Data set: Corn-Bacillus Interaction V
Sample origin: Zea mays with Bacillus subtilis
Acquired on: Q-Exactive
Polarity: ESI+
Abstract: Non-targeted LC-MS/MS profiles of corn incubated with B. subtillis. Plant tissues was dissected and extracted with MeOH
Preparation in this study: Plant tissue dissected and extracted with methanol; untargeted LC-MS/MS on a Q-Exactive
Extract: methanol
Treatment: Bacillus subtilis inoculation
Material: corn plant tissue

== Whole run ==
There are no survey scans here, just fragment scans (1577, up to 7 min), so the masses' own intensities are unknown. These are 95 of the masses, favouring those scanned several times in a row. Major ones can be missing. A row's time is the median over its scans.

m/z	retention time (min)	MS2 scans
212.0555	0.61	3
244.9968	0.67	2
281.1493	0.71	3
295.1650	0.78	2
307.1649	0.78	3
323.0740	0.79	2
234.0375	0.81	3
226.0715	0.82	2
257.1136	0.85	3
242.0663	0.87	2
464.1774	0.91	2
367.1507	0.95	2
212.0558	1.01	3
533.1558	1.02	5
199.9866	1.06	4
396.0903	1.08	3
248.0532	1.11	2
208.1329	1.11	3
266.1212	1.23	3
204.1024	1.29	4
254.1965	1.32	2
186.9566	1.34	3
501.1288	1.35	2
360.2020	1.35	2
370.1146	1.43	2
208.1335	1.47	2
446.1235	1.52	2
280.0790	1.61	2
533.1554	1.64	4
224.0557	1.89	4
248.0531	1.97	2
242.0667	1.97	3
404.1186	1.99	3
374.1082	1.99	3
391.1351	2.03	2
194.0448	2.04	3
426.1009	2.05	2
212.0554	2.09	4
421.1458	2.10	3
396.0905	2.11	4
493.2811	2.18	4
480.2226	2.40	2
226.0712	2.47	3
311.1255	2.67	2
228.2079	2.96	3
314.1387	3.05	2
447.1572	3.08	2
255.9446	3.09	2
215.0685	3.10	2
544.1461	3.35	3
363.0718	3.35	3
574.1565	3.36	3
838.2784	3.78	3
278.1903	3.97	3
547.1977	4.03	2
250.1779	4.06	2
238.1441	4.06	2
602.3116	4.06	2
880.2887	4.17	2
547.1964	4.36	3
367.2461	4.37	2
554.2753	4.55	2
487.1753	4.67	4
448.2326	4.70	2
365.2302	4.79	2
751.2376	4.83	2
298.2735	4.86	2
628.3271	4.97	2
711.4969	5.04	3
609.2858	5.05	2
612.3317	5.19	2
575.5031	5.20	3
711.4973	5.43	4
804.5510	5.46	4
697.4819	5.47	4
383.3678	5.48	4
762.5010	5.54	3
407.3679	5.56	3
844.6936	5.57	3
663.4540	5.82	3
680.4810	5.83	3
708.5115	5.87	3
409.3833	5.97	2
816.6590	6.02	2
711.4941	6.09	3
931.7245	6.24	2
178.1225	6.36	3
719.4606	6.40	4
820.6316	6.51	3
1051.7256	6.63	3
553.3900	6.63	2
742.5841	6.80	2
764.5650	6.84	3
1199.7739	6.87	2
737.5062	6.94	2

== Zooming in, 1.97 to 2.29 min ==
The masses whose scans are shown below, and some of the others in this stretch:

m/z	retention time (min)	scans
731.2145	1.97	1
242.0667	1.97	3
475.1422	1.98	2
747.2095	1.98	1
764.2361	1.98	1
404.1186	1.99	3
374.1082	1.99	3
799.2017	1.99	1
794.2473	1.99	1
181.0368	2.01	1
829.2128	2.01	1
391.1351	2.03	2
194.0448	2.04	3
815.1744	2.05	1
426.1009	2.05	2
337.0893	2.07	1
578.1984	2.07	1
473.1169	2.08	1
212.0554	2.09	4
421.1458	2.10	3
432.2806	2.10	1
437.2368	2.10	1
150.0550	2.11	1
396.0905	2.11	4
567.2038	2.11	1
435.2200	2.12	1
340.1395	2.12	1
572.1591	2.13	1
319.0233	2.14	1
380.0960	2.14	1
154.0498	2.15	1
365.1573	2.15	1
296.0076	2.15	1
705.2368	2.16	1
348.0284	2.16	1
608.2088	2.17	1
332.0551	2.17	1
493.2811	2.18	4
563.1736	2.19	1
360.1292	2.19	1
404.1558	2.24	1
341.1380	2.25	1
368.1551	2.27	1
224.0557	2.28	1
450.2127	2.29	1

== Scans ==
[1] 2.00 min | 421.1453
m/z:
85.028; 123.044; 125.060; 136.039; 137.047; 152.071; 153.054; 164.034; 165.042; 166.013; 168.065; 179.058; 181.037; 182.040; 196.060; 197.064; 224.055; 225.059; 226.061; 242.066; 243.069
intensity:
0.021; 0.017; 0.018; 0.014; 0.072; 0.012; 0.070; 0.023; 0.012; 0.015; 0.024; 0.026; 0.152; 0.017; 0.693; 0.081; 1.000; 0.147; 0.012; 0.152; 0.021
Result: Likely COc1ccc2c(c1OC)OC(OC1OC(CO)C(O)C(O)C1O)C(=O)N2O or a close isomer (C16H21NO11, [M+NH4]+). Likely class: Organooxygen compounds.
Peak assignments:
- 153.054 C8H9O3+
- 181.037 C8H7NO4+•
- 196.060 C9H10NO4+
- 224.055 C10H10NO5+
- 242.066 C10H12NO6+

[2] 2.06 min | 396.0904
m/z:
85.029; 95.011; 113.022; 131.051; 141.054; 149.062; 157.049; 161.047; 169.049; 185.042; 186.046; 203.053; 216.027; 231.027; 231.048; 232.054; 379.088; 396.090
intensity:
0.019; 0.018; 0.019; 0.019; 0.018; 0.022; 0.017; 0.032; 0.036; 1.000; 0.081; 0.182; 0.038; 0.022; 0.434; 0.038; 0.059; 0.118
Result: Likely DIMBOA + O-Hex, COc1ccc2c(c1)OC(OC1OC(CO)C(O)C(O)C1O)C(=O)N2O or a close isomer (C15H19NO10, [M+Na]+).
Peak assignments:
- 185.042 C6H10NaO5+
- 203.053 C6H12NaO6+
- 231.048 C7H12NaO7+
- 396.090 C15H19NNaO10+ precursor

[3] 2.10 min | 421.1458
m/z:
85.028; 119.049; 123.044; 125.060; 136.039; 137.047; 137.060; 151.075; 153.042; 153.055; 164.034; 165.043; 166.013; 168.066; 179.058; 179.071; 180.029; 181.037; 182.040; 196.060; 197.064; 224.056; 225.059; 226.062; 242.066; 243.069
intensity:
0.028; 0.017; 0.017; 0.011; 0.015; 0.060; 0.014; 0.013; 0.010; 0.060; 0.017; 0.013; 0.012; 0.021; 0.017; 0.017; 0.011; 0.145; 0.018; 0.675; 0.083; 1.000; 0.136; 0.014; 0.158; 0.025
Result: Likely COc1ccc2c(c1OC)OC(OC1OC(CO)C(O)C(O)C1O)C(=O)N2O or a close isomer (C16H21NO11, [M+NH4]+).
Peak assignments:
- 153.055 C8H9O3+
- 181.037 C8H7NO4+•
- 196.060 C9H10NO4+
- 224.056 C10H10NO5+
- 242.066 C10H12NO6+

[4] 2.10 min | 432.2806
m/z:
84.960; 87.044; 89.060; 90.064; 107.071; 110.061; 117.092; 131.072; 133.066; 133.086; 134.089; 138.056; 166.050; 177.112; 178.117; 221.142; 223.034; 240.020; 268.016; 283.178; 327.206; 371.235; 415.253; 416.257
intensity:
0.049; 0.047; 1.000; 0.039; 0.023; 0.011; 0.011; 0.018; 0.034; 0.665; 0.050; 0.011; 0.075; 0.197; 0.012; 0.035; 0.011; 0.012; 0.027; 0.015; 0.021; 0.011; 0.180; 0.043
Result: Likely Nonaethylene glycol, OCCOCCOCCOCCOCCOCCOCCOCCOCCO (C18H38O10, [M+NH4]+). Likely class: Organooxygen compounds.
Peak assignments:
- 87.044 C4H7O2+
- 89.060 C4H9O2+
- 133.086 C6H13O3+
- 166.050 C8H8NO3+
- 177.112 C8H17O4+
- 415.253 C18H39O10+ (loss of NH3)
Ranked candidates for C18H38O10 [M+NH4]+:
- Nonaethylene glycol, OCCOCCOCCOCCOCCOCCOCCOCCOCCO, p=87%
- none of these, p=13%

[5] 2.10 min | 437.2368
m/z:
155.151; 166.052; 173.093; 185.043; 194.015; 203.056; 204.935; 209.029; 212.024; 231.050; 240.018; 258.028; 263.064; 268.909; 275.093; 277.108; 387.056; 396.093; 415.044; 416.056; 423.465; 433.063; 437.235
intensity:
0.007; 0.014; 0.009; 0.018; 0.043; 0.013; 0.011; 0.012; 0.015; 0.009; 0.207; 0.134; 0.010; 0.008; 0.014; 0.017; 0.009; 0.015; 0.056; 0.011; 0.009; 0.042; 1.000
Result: Comes out with scan 4, and together they fit one molecule, C18H38O10, as [M+NH4]+ there and [M+Na]+ here. The ion is then C18H38NaO10+.

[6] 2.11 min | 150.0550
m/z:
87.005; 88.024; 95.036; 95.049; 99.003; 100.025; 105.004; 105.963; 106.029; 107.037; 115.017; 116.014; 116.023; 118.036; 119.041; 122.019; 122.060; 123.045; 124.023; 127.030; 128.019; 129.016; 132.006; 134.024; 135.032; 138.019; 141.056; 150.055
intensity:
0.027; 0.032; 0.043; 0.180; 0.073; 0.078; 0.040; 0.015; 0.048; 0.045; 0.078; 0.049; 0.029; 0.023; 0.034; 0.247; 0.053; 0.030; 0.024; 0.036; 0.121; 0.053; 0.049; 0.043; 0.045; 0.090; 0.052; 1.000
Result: Ion formula probably C8H8NO2+.

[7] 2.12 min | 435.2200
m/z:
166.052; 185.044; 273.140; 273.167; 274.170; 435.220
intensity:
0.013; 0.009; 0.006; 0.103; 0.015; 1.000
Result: Ion C18H36NaO10+, likely [M+Na]+ of C18H36O10; structure open.
Peak assignments:
- 185.044 C8H9O5+
- 273.167 C12H26NaO5+
- 435.220 C18H36NaO10+ precursor

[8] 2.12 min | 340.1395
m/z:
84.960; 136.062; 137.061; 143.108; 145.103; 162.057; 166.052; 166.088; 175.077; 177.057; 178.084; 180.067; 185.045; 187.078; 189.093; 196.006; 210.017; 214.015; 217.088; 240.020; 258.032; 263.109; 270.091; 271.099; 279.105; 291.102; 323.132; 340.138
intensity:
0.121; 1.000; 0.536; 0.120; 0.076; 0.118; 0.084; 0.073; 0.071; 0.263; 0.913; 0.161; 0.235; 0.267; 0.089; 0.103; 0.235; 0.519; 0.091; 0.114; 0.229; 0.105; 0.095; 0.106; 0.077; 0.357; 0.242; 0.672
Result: Low-mass fragments fit 136.062 C5H6N5+. Possible markers: 136.062 (protonated adenine).

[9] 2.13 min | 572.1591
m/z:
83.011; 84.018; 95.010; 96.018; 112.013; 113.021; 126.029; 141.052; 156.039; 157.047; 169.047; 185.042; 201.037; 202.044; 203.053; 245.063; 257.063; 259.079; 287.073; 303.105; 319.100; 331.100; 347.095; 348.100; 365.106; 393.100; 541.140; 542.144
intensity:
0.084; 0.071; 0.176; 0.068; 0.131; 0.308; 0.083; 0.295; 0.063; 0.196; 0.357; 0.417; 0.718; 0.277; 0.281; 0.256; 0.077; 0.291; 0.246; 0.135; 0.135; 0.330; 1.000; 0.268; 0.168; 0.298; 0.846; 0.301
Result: Ion formula probably C22H31NNaO15+.
Peak assignments:
- 83.011 C2H4NaO2+
- 95.010 C3H4NaO2+
- 113.021 C3H6NaO3+
- 141.052 C5H10NaO3+
- 157.047 C5H10NaO4+
- 169.047 C6H10NaO4+
- 185.042 C6H10NaO5+
- 201.037 C6H10NaO6+
- 203.053 C6H12NaO6+
- 245.063 C8H14NaO7+
- 257.063 C9H14NaO7+
- 259.079 C9H16NaO7+
- 287.073 C10H16NaO8+
- 303.105 C11H20NaO8+
- 319.100 C11H20NaO9+
- 331.100 C12H20NaO9+
- 347.095 C12H20NaO10+
- 365.106 C12H22NaO11+
- 393.100 C13H22NaO12+
- 541.140 C21H28NNaO14+•

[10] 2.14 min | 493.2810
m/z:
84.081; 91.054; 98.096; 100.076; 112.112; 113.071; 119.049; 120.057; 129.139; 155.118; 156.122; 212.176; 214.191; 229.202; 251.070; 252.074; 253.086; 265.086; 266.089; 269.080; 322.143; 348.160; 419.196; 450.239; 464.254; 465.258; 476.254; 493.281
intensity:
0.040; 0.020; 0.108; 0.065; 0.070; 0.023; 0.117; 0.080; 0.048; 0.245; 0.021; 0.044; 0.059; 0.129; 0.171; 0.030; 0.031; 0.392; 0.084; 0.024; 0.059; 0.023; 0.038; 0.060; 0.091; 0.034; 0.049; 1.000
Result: Tentatively O=C1C2c3cc(ccc3OC2c2ccc(O)cc2)C2CC(O)=NCCCN1CCCCNCCCN2 or a related isomer (C28H36N4O4, [M+H]+).
Peak assignments:
- 84.081 C5H10N+
- 91.054 C7H7+
- 98.096 C6H12N+
- 100.076 C5H10NO+
- 112.112 C7H14N+
- 113.071 C5H9N2O+
- 119.049 C8H7O+
- 120.057 C8H8O+•
- 129.139 C7H17N2+
- 155.118 C8H15N2O+
- 212.176 C11H22N3O+
- 214.191 C11H24N3O+
- 229.202 C11H25N4O+
- 251.070 C16H11O3+
- 253.086 C16H13O3+
- 265.086 C17H13O3+
- 269.080 C16H13O4+
- 322.143 C20H20NO3+
- 348.160 C22H22NO3+
- 419.196 C25H27N2O4+ (loss of C3H10N2)
- 450.239 C26H32N3O4+ (loss of C2H5N)
- 464.254 C27H34N3O4+ (loss of CH3N)
- 476.254 C28H34N3O4+ (loss of NH3)
- 493.281 C28H37N4O4+ precursor
Ranked candidates for C28H36N4O4 [M+H]+:
- O=C1C2c3cc(ccc3OC2c2ccc(O)cc2)C2CC(O)=NCCCN1CCCCNCCCN2, p=35%
- O=C1CC2NCCCNCCCCN(CCCN1)C(=O)C=Cc1ccc(O)c(c1)Oc1ccc2cc1, p=12%
- O=C1CC2NCCCNCCCCN(CCCN1)C(=O)C1c3c(cccc32)OC1c1ccc(O)cc1, p=11%
- O=C1CC2NCCCCNCCCN(CCCN1)C(=O)C1c3cc2ccc3OC1c1ccc(O)cc1, p=6%
- none of these, p=36%

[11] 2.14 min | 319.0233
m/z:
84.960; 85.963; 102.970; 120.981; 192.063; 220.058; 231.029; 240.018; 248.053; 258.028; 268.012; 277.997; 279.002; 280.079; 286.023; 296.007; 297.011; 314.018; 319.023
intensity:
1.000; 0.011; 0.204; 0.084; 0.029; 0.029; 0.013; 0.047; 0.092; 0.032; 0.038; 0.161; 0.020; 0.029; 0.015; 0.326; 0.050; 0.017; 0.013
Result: Likely calcium adduct ion: CaC12H11N2O6+.

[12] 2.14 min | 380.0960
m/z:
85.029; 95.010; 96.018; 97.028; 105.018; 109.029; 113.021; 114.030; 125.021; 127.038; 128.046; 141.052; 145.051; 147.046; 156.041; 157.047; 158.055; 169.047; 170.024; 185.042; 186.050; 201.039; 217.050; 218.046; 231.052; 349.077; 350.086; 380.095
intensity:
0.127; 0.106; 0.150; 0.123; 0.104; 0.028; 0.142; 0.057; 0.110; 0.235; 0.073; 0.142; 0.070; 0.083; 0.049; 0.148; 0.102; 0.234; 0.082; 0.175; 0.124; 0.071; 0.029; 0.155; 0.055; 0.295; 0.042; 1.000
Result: Ion C15H19NNaO9+, likely [M+Na]+ of C15H19NO9; structure open.
Peak assignments:
- 85.029 C4H5O2+
- 95.010 C3H4NaO2+
- 97.028 C5H5O2+
- 105.018 C3H5O4+
- 109.029 C6H5O2+
- 113.021 C3H6NaO3+
- 125.021 C4H6NaO3+
- 141.052 C5H10NaO3+
- 145.051 C9H7NO+•
- 157.047 C5H10NaO4+
- 169.047 C6H10NaO4+
- 185.042 C6H10NaO5+
- 201.039 C8H9O6+
- 217.050 C12H9O4+
- 218.046 C11H8NO4+
- 231.052 C12H9NO4+•
- 349.077 C14H16NNaO8+•
- 350.086 C14H17NNaO8+ (loss of CH2O)
- 380.095 C15H19NNaO9+ precursor
Ranked candidates for C15H19NO9 [M+Na]+:
- CON1C(=O)C(OC2OC(CO)C(O)C(O)C2O)Oc2ccccc21, p=44%
- COc1ccc2c(c1)OC(C1(O)COC(CO)C(O)C1O)C(=O)N2O, p=3%
- none of these, p=53%

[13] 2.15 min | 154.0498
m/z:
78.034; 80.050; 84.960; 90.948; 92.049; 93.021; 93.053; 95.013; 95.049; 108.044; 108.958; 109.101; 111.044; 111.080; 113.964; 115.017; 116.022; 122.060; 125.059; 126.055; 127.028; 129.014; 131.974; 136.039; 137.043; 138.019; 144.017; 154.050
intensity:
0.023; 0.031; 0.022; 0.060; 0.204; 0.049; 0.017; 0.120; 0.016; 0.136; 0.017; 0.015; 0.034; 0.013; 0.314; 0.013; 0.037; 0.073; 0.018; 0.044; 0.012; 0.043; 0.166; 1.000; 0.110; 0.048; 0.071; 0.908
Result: Ion C7H8NO3+, likely [M+H]+ of C7H7NO3; structure open.
Peak assignments:
- 92.049 C6H6N+ (loss of CH2O3)
- 95.013 C5H3O2+ (loss of C2H5NO)
- 108.044 C6H6NO+ (loss of CH2O2)
- 126.055 C6H8NO2+ (loss of CO)
- 136.039 C7H6NO2+ (loss of H2O)
- 138.019 C6H4NO3+ (loss of CH4)
- 154.050 C7H8NO3+ precursor

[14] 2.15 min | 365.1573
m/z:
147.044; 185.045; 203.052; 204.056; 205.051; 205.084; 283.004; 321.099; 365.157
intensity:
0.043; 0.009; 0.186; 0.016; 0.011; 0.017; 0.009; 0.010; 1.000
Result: Ion C17H26NaO7+, likely [M+Na]+ of C17H26O7; structure open.
Peak assignments:
- 147.044 C9H7O2+
- 185.045 C8H9O5+
- 203.052 C6H12NaO6+
- 205.084 C10H14NaO3+
- 365.157 C17H26NaO7+ precursor
Ranked candidates for C17H26O7 [M+Na]+:
- CC(C)(CCc1ccc(O)cc1)OC1OC(CO)C(O)C(O)C1O, p=27%
- Jasmolone glucoside, CCC=CCC1=C(C)C(OC2OC(CO)C(O)C(O)C2O)CC1=O, p=4%
- none of these, p=69%

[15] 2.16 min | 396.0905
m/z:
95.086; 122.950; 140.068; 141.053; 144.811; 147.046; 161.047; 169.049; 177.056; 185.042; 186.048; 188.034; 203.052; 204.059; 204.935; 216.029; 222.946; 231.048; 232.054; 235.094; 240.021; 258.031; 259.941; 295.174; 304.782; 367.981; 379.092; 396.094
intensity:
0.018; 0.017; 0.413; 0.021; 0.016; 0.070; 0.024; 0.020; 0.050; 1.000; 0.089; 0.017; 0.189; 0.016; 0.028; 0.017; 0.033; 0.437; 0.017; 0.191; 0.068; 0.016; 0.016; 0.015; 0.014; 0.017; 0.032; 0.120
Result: Tentatively DIMBOA + O-Hex, COc1ccc2c(c1)OC(OC1OC(CO)C(O)C(O)C1O)C(=O)N2O or a related isomer (C15H19NO10, [M+Na]+).
Peak assignments:
- 140.068 C5H11NNaO2+
- 185.042 C6H10NaO5+
- 203.052 C6H12NaO6+
- 231.048 C7H12NaO7+
- 235.094 C11H16NaO4+
- 396.094 C15H19NNaO10+ precursor
Ranked candidates for C15H19NO10 [M+Na]+:
- DIMBOA + O-Hex, COc1ccc2c(c1)OC(OC1OC(CO)C(O)C(O)C1O)C(=O)N2O, p=46%
- none of these, p=54%

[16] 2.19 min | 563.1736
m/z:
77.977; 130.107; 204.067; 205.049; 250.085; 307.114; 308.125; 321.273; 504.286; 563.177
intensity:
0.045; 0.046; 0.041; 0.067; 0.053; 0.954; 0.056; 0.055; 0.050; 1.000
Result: Ion formula probably C25H32NaO13+.
Peak assignments:
- 205.049 C11H9O4+
- 307.114 C14H20NaO6+
- 563.177 C25H32NaO13+ precursor

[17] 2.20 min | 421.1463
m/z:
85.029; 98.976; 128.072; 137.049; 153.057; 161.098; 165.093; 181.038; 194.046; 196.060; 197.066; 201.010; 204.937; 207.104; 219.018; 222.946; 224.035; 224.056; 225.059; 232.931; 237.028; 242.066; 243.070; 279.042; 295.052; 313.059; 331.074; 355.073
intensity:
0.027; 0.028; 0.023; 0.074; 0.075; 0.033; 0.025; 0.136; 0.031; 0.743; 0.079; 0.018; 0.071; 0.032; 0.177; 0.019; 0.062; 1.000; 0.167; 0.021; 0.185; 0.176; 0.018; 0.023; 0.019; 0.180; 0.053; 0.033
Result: Tentatively COc1ccc2c(c1OC)OC(OC1OC(CO)C(O)C(O)C1O)C(=O)N2O or a related isomer (C16H21NO11, [M+NH4]+). Likely class: Organooxygen compounds.
Peak assignments:
- 181.038 C8H7NO4+•
- 196.060 C9H10NO4+
- 224.056 C10H10NO5+
- 242.066 C10H12NO6+

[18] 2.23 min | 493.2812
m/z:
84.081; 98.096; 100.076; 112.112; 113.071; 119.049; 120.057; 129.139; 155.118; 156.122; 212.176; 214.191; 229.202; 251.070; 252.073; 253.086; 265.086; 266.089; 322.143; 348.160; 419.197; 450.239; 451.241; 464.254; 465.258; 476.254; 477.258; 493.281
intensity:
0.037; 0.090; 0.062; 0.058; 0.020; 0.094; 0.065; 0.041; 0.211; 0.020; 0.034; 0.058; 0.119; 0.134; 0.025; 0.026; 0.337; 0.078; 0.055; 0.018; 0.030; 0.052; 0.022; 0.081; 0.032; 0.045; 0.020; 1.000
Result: Tentatively O=C1C2c3cc(ccc3OC2c2ccc(O)cc2)C2CC(O)=NCCCN1CCCCNCCCN2 or a related isomer (C28H36N4O4, [M+H]+).
Peak assignments:
- 84.081 C5H10N+
- 98.096 C6H12N+
- 100.076 C5H10NO+
- 112.112 C7H14N+
- 113.071 C5H9N2O+
- 119.049 C8H7O+
- 120.057 C8H8O+•
- 129.139 C7H17N2+
- 155.118 C8H15N2O+
- 212.176 C11H22N3O+
- 214.191 C11H24N3O+
- 229.202 C11H25N4O+
- 251.070 C16H11O3+
- 253.086 C16H13O3+
- 265.086 C17H13O3+
- 322.143 C20H20NO3+
- 348.160 C22H22NO3+
- 419.197 C25H27N2O4+ (loss of C3H10N2)
- 450.239 C26H32N3O4+ (loss of C2H5N)
- 464.254 C27H34N3O4+ (loss of CH3N)
- 476.254 C28H34N3O4+ (loss of NH3)
- 493.281 C28H37N4O4+ precursor
Ranked candidates for C28H36N4O4 [M+H]+:
- O=C1C2c3cc(ccc3OC2c2ccc(O)cc2)C2CC(O)=NCCCN1CCCCNCCCN2, p=35%
- O=C1CC2NCCCNCCCCN(CCCN1)C(=O)C=Cc1ccc(O)c(c1)Oc1ccc2cc1, p=12%
- O=C1CC2NCCCNCCCCN(CCCN1)C(=O)C1c3c(cccc32)OC1c1ccc(O)cc1, p=11%
- O=C1CC2NCCCCNCCCN(CCCN1)C(=O)C1c3cc2ccc3OC1c1ccc(O)cc1, p=6%
- none of these, p=36%

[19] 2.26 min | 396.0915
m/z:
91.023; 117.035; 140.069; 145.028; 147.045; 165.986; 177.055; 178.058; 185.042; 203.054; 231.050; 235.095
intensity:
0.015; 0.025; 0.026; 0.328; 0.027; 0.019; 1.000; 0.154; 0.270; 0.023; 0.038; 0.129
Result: Tentatively DIMBOA + O-Hex, COc1ccc2c(c1)OC(OC1OC(CO)C(O)C(O)C1O)C(=O)N2O or a related isomer (C15H19NO10, [M+Na]+). This scan alone may not settle the call.
Peak assignments:
- 145.028 C9H5O2+
- 177.055 C10H9O3+
- 185.042 C6H10NaO5+
- 235.095 C11H16NaO4+

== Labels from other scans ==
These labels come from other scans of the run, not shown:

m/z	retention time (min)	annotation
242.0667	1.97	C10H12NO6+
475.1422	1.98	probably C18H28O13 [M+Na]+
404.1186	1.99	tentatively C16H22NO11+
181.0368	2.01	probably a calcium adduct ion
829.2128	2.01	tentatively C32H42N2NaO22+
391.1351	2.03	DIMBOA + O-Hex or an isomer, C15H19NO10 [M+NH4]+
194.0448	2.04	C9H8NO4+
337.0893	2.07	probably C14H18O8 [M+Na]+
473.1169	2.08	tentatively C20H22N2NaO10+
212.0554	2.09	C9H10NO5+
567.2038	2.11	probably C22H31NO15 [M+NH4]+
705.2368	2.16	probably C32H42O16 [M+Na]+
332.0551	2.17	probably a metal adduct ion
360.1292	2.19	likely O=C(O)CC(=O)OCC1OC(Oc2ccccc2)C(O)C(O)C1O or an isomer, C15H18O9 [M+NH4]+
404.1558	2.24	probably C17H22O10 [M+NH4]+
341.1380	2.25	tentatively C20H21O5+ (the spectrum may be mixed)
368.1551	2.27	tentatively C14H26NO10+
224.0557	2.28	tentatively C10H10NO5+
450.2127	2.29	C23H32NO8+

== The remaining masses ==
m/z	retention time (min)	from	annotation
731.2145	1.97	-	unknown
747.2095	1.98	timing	probably [2M+H]+ of the molecule that gives 391.1351 (DIMBOA + O-Hex or an isomer)
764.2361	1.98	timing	probably [2M+NH4]+ of the molecule that gives 391.1351 (DIMBOA + O-Hex or an isomer)
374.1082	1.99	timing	probably [M+H]+ of the molecule that gives 391.1351 (DIMBOA + O-Hex or an isomer)
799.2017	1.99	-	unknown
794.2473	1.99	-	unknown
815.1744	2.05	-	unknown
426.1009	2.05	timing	probably [M+Na]+ of the molecule that gives 421.1458 (C16H21NO11)
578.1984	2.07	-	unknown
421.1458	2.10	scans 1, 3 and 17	likely COc1ccc2c(c1OC)OC(OC1OC(CO)C(O)C(O)C1O)C(=O)N2O or an isomer, C16H21NO11 [M+NH4]+
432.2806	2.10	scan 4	likely Nonaethylene glycol, C18H38O10 [M+NH4]+, usually a lab contaminant
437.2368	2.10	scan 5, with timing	probably [M+Na]+ of the molecule that gives 432.2806 (likely Nonaethylene glycol), usually a lab contaminant
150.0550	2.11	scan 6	tentatively C8H8NO2+
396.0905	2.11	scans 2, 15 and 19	likely DIMBOA + O-Hex or an isomer, C15H19NO10 [M+Na]+
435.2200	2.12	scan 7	probably C18H36O10 [M+Na]+
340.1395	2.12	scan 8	unknown
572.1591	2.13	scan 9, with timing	probably [M+Na]+ of the molecule that gives 567.2038 (C22H31NO15)
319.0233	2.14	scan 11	probably a calcium adduct ion
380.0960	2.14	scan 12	probably C15H19NO9 [M+Na]+
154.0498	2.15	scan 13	probably C7H7NO3 [M+H]+
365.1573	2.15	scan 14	probably C17H26O7 [M+Na]+
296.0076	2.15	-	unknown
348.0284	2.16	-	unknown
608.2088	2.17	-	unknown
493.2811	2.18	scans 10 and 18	tentatively O=C1C2c3cc(ccc3OC2c2ccc(O)cc2)C2CC(O)=NCCCN1CCCCNCCCN2 or an isomer, C28H36N4O4 [M+H]+
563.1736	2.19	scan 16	tentatively C25H32NaO13+

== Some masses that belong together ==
- At 2.03 min, 4 masses probably come from one molecule, DIMBOA + O-Hex or an isomer (C15H19NO10): 391.1351 [M+NH4]+, 374.1082 [M+H]+, 747.2095 [2M+H]+ and 764.2361 [2M+NH4]+.
- At 2.10 min, 2 masses probably come from one molecule, likely COc1ccc2c(c1OC)OC(OC1OC(CO)C(O)C(O)C1O)C(=O)N2O or an isomer (C16H21NO11): 421.1458 [M+NH4]+ and 426.1009 [M+Na]+.
- At 2.10 min, 2 masses probably come from one molecule, likely Nonaethylene glycol (C18H38O10), usually a lab contaminant: 432.2806 [M+NH4]+ and 437.2368 [M+Na]+.
- At 2.11 min, 2 masses probably come from one molecule, C22H31NO15: 567.2038 [M+NH4]+ and 572.1591 [M+Na]+.